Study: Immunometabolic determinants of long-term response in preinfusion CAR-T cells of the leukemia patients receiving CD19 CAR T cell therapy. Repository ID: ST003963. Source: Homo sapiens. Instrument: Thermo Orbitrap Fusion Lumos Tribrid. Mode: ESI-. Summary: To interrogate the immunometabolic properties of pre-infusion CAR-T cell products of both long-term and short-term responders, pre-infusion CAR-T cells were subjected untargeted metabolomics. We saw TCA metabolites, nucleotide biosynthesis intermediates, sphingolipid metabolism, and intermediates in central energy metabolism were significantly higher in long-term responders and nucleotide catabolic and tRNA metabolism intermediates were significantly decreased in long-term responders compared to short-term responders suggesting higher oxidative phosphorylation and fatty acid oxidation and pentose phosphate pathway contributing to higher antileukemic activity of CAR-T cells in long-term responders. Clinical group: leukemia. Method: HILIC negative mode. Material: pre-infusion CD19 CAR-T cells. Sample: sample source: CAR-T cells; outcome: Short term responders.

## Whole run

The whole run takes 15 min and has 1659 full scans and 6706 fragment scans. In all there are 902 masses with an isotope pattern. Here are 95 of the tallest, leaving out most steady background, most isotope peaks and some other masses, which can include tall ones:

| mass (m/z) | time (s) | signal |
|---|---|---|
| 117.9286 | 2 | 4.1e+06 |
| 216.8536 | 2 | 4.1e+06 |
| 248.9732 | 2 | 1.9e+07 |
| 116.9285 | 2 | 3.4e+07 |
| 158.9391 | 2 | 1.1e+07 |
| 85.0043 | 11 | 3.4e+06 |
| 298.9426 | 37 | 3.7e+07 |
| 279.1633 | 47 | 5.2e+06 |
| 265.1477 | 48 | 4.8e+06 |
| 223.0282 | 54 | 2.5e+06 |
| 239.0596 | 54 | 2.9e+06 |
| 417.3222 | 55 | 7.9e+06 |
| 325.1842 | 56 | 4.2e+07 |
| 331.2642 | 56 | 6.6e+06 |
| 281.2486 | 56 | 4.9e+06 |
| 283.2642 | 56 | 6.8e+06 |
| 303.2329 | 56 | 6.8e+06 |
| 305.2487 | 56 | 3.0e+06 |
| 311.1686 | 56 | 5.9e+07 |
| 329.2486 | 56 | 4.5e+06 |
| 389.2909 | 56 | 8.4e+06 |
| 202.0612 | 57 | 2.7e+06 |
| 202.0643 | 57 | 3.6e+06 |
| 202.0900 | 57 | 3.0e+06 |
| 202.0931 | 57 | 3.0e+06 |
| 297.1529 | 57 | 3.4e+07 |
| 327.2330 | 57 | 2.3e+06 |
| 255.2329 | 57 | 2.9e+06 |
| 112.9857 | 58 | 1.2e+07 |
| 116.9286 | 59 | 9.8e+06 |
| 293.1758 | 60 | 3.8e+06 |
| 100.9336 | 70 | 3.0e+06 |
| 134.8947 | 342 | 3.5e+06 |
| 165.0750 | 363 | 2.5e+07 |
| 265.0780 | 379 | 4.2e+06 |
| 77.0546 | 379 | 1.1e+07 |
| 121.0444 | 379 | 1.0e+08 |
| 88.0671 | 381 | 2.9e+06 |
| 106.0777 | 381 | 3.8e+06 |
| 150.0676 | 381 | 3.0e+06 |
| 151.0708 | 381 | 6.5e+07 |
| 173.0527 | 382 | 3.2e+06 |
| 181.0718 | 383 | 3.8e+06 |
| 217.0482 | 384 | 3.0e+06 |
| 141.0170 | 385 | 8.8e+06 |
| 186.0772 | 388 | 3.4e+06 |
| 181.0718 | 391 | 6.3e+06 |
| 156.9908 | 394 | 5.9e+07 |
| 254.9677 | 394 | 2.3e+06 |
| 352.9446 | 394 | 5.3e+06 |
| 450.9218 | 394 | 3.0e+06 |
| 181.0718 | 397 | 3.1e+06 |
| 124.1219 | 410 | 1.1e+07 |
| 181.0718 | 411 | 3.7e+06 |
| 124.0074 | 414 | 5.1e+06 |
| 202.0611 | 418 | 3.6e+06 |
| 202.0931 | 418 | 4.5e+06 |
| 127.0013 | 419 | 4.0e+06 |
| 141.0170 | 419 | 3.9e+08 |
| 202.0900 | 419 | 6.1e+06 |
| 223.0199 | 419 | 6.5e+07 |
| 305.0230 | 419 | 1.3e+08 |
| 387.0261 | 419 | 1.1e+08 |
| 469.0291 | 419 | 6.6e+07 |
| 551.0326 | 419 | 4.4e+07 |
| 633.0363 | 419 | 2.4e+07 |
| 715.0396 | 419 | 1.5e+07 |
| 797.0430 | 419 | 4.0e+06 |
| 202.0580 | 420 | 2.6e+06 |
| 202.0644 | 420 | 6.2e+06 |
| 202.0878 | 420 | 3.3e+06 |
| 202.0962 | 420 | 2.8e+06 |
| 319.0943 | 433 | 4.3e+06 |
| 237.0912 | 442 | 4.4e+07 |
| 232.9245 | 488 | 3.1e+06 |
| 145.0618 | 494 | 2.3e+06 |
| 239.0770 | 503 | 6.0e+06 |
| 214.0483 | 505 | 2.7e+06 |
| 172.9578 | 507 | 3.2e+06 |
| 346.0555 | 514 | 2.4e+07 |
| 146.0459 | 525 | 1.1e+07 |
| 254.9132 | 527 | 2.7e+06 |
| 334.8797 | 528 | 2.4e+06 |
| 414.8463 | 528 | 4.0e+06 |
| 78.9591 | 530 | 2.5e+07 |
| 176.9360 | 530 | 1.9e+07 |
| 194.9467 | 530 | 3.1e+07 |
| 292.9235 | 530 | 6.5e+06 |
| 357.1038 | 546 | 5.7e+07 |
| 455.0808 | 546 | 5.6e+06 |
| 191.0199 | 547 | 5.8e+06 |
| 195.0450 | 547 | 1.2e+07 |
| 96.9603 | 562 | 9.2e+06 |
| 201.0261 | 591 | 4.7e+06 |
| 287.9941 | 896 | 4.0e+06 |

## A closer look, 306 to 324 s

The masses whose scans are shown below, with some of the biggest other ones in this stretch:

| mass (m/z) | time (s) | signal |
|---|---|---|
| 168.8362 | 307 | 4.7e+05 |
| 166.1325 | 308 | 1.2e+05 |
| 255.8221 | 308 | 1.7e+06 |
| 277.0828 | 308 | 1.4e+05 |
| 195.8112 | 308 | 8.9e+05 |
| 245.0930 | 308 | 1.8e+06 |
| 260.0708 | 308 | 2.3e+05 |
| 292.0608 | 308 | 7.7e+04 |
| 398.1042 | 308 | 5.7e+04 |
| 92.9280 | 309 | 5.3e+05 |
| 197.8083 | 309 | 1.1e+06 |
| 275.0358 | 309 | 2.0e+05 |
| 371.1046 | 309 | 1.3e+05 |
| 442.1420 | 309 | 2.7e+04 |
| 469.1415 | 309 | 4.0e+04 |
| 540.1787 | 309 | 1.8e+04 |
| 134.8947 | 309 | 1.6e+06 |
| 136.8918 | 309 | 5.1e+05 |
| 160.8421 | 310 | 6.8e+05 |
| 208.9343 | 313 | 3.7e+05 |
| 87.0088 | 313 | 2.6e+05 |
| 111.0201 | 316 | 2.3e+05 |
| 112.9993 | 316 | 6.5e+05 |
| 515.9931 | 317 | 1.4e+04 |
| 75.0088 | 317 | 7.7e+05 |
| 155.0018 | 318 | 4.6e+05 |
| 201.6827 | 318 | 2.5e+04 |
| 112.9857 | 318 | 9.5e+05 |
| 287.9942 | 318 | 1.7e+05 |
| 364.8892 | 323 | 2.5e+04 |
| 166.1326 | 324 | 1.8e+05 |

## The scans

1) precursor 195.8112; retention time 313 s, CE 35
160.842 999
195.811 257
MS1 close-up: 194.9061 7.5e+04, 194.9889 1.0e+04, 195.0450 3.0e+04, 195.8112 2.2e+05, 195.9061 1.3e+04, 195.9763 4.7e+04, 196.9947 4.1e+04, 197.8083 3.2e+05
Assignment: Likely inorganic or metal-containing ion. This scan alone may not settle the call. (p = 0.78)

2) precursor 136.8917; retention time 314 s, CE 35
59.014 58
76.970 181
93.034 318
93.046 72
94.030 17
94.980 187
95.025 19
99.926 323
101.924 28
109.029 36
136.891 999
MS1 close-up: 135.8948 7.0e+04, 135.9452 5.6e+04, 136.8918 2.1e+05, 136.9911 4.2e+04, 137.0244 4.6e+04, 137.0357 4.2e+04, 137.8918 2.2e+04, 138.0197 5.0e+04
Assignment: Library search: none. Formula: undetermined.

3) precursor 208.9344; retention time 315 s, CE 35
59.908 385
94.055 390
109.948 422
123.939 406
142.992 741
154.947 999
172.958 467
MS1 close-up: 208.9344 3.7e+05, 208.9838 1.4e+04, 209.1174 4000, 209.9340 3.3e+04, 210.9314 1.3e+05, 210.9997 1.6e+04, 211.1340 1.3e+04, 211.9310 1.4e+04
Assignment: Likely inorganic or metal-containing ion. (p = 0.65)

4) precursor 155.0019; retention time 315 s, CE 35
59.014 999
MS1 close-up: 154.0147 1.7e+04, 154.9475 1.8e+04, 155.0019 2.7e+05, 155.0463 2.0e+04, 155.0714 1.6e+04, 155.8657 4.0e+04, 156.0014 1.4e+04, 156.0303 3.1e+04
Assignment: Tentative composition C3H7O5S-. This spectrum alone may not be enough to confirm it. (p = 0.84).
Peak formulas, by exact mass: 59.014 C2H3O2- (loss of CH4O3S)
Chance of each structure for C3H8O5S [M-H]-: 45% LLQ, O=S(=O)(O)CC(O)CO; 3% 2,2-dihydroxypropane-1-sulfonic acid, CC(O)(O)CS(=O)(=O)O; 52% something else

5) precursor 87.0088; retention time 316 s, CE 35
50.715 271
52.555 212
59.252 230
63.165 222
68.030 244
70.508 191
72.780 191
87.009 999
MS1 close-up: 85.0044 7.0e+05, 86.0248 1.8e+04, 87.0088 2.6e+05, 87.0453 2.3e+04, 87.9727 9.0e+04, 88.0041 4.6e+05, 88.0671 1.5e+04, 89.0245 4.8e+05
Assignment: Composition C3H3O3-; not identified further. This scan alone may not settle the call. Some main peaks are unassigned, so the spectrum may be mixed.

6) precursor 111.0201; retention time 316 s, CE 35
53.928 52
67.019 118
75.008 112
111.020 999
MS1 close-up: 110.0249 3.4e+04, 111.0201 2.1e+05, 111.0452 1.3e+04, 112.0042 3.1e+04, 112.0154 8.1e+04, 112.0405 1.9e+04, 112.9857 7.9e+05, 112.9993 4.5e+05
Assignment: Likely formula C4H4N2O2 ([M-H]-, ion C4H3N2O2-).

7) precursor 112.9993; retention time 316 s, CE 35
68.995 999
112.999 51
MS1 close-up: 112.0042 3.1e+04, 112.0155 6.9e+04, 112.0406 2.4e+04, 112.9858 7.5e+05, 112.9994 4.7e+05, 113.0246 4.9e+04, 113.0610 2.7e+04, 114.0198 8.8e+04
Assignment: Tentative composition C3HN2O3-. This scan alone may not settle the call. Some main peaks are unassigned, so the spectrum may be mixed. The spectrum may be mixed.

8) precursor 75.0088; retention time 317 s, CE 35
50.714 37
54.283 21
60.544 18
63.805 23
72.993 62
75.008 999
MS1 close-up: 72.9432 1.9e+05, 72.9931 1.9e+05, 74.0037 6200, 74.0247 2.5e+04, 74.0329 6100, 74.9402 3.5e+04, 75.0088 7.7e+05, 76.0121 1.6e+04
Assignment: Composition C2H3O3-; not identified further. This scan alone may not settle the call.

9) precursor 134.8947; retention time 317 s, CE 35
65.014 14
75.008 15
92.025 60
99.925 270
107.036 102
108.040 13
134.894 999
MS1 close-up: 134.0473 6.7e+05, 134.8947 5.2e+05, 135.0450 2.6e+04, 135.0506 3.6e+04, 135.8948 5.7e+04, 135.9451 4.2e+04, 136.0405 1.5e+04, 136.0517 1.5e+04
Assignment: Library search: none. Formula: undetermined.

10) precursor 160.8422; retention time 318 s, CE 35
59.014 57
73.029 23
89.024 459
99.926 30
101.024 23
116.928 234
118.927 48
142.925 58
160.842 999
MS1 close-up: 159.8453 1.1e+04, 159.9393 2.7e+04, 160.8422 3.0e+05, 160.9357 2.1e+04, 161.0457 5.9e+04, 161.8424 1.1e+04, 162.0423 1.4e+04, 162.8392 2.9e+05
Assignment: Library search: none. Formula: undetermined.

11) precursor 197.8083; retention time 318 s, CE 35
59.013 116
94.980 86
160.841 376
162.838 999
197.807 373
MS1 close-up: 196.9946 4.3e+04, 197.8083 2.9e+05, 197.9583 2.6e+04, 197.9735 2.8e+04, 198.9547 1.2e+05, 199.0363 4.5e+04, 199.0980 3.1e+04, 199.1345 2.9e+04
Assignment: Likely inorganic or metal-containing ion. (p = 0.80)

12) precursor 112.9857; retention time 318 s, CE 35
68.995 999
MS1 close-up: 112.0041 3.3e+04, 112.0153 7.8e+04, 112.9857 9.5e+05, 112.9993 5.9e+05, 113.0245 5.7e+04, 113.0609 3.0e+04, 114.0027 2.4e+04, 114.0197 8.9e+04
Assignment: [M-H]- of C2HF3O2; best candidate, uncertain: Trifluoroacetic acid, O=C(O)C(F)(F)F. (p = 0.54). Likely class: Carboxylic acids and derivatives. This scan alone may not settle the call.
Peak formulas, by exact mass: 68.995 CF3- (loss of CO2)
Chance of each structure for C2HF3O2 [M-H]-: 54% Trifluoroacetic acid, O=C(O)C(F)(F)F; 10% 2,2-difluoro-2-hydroxyacetyl fluoride, O=C(F)C(O)(F)F; 4% difluoromethyl carbonofluoridate, O=C(F)OC(F)F; 32% something else

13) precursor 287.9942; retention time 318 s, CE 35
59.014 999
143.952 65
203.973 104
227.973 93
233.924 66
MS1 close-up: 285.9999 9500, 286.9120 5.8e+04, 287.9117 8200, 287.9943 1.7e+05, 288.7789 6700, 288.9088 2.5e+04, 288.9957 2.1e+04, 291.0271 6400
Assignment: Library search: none. Formula candidates: C8H8N3O5P2-, score 0.52. Top candidate: [M-H]- of C8H9N3O5P2. If C8H8N3O5P2-: assigned ions: 227.973 C6H4N3O3P2-, 203.973 C4H4N3O3P2-, 59.014 C2H3O2-.

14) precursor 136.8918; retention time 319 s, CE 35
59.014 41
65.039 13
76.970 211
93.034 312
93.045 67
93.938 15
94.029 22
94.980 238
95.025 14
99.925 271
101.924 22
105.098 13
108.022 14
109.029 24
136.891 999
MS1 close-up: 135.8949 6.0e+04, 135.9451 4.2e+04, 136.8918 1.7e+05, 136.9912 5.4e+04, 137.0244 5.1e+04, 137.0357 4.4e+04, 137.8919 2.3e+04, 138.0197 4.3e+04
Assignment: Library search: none. Formula: undetermined.

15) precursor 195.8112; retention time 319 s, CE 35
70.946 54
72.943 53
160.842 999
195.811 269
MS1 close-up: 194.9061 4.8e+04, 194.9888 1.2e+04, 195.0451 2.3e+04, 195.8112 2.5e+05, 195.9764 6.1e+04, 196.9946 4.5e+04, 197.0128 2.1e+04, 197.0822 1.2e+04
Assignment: Likely inorganic or metal-containing ion. This scan alone may not settle the call. (p = 0.78)

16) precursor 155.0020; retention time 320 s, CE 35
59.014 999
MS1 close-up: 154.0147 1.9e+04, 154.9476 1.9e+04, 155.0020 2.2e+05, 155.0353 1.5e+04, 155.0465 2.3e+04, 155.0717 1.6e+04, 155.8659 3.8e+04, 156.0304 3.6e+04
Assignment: Tentative composition C3H7O5S-. This spectrum alone may not be enough to confirm it. (p = 0.84).
Peak formulas, by exact mass: 59.014 C2H3O2- (loss of CH4O3S)
Chance of each structure for C3H8O5S [M-H]-: 45% LLQ, O=S(=O)(O)CC(O)CO; 3% 2,2-dihydroxypropane-1-sulfonic acid, CC(O)(O)CS(=O)(=O)O; 52% something else

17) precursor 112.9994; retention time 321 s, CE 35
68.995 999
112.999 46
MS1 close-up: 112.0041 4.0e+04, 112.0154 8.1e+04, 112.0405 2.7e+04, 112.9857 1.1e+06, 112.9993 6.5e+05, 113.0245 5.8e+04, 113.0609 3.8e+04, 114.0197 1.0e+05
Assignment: Tentative composition C3HN2O3-. This scan alone may not settle the call. Some main peaks are unassigned, so the spectrum may be mixed. The spectrum may be mixed.

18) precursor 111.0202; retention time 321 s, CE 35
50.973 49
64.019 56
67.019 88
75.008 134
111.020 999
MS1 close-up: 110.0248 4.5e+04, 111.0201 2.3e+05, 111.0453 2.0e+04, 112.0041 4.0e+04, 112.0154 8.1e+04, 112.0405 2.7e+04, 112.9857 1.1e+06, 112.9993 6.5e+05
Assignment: Tentative composition C4H3N2O2-.

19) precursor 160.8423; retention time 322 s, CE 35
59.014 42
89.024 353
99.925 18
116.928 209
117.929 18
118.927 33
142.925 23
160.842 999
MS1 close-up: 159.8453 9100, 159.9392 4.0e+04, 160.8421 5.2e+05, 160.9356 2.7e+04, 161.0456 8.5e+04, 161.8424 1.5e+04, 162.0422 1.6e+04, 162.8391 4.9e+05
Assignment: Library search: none. Formula: undetermined.

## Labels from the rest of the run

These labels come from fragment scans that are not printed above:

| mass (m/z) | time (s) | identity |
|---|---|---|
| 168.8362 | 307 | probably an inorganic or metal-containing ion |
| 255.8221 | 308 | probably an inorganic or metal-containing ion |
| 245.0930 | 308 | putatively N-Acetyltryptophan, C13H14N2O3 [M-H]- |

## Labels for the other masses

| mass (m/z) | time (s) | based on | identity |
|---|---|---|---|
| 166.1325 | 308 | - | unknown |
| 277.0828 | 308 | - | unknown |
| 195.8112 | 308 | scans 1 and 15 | probably an inorganic or metal-containing ion |
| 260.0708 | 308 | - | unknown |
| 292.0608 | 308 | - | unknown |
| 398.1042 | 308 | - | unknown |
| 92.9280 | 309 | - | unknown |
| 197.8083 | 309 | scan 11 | probably an inorganic or metal-containing ion |
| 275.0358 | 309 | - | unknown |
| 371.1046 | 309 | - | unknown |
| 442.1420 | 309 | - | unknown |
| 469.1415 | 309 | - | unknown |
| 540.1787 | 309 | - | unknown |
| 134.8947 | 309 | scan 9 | unknown |
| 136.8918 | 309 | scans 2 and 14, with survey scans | probably an isotope peak of 134.8947 |
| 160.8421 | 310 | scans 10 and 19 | unknown |
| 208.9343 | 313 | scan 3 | probably an inorganic or metal-containing ion |
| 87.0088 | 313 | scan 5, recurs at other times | probably C3H3O3- (the spectrum may be mixed) (perhaps background, or a peak's tail) |
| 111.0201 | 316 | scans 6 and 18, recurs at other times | probably C4H4N2O2 [M-H]- (perhaps background, or a peak's tail) |
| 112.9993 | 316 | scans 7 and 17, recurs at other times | tentatively C3HN2O3- (the spectrum may be mixed) (perhaps background, or a peak's tail) |
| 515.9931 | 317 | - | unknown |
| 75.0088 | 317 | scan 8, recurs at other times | probably C2H3O3- (perhaps background, or a peak's tail) |
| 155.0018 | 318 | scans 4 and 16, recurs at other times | tentatively C3H7O5S- (perhaps background, or a peak's tail) |
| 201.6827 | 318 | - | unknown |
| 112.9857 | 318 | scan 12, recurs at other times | tentatively Trifluoroacetic acid, C2HF3O2 [M-H]-, usually a lab contaminant (perhaps background, or a peak's tail) |
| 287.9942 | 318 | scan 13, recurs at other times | unknown (perhaps background, or a peak's tail) |
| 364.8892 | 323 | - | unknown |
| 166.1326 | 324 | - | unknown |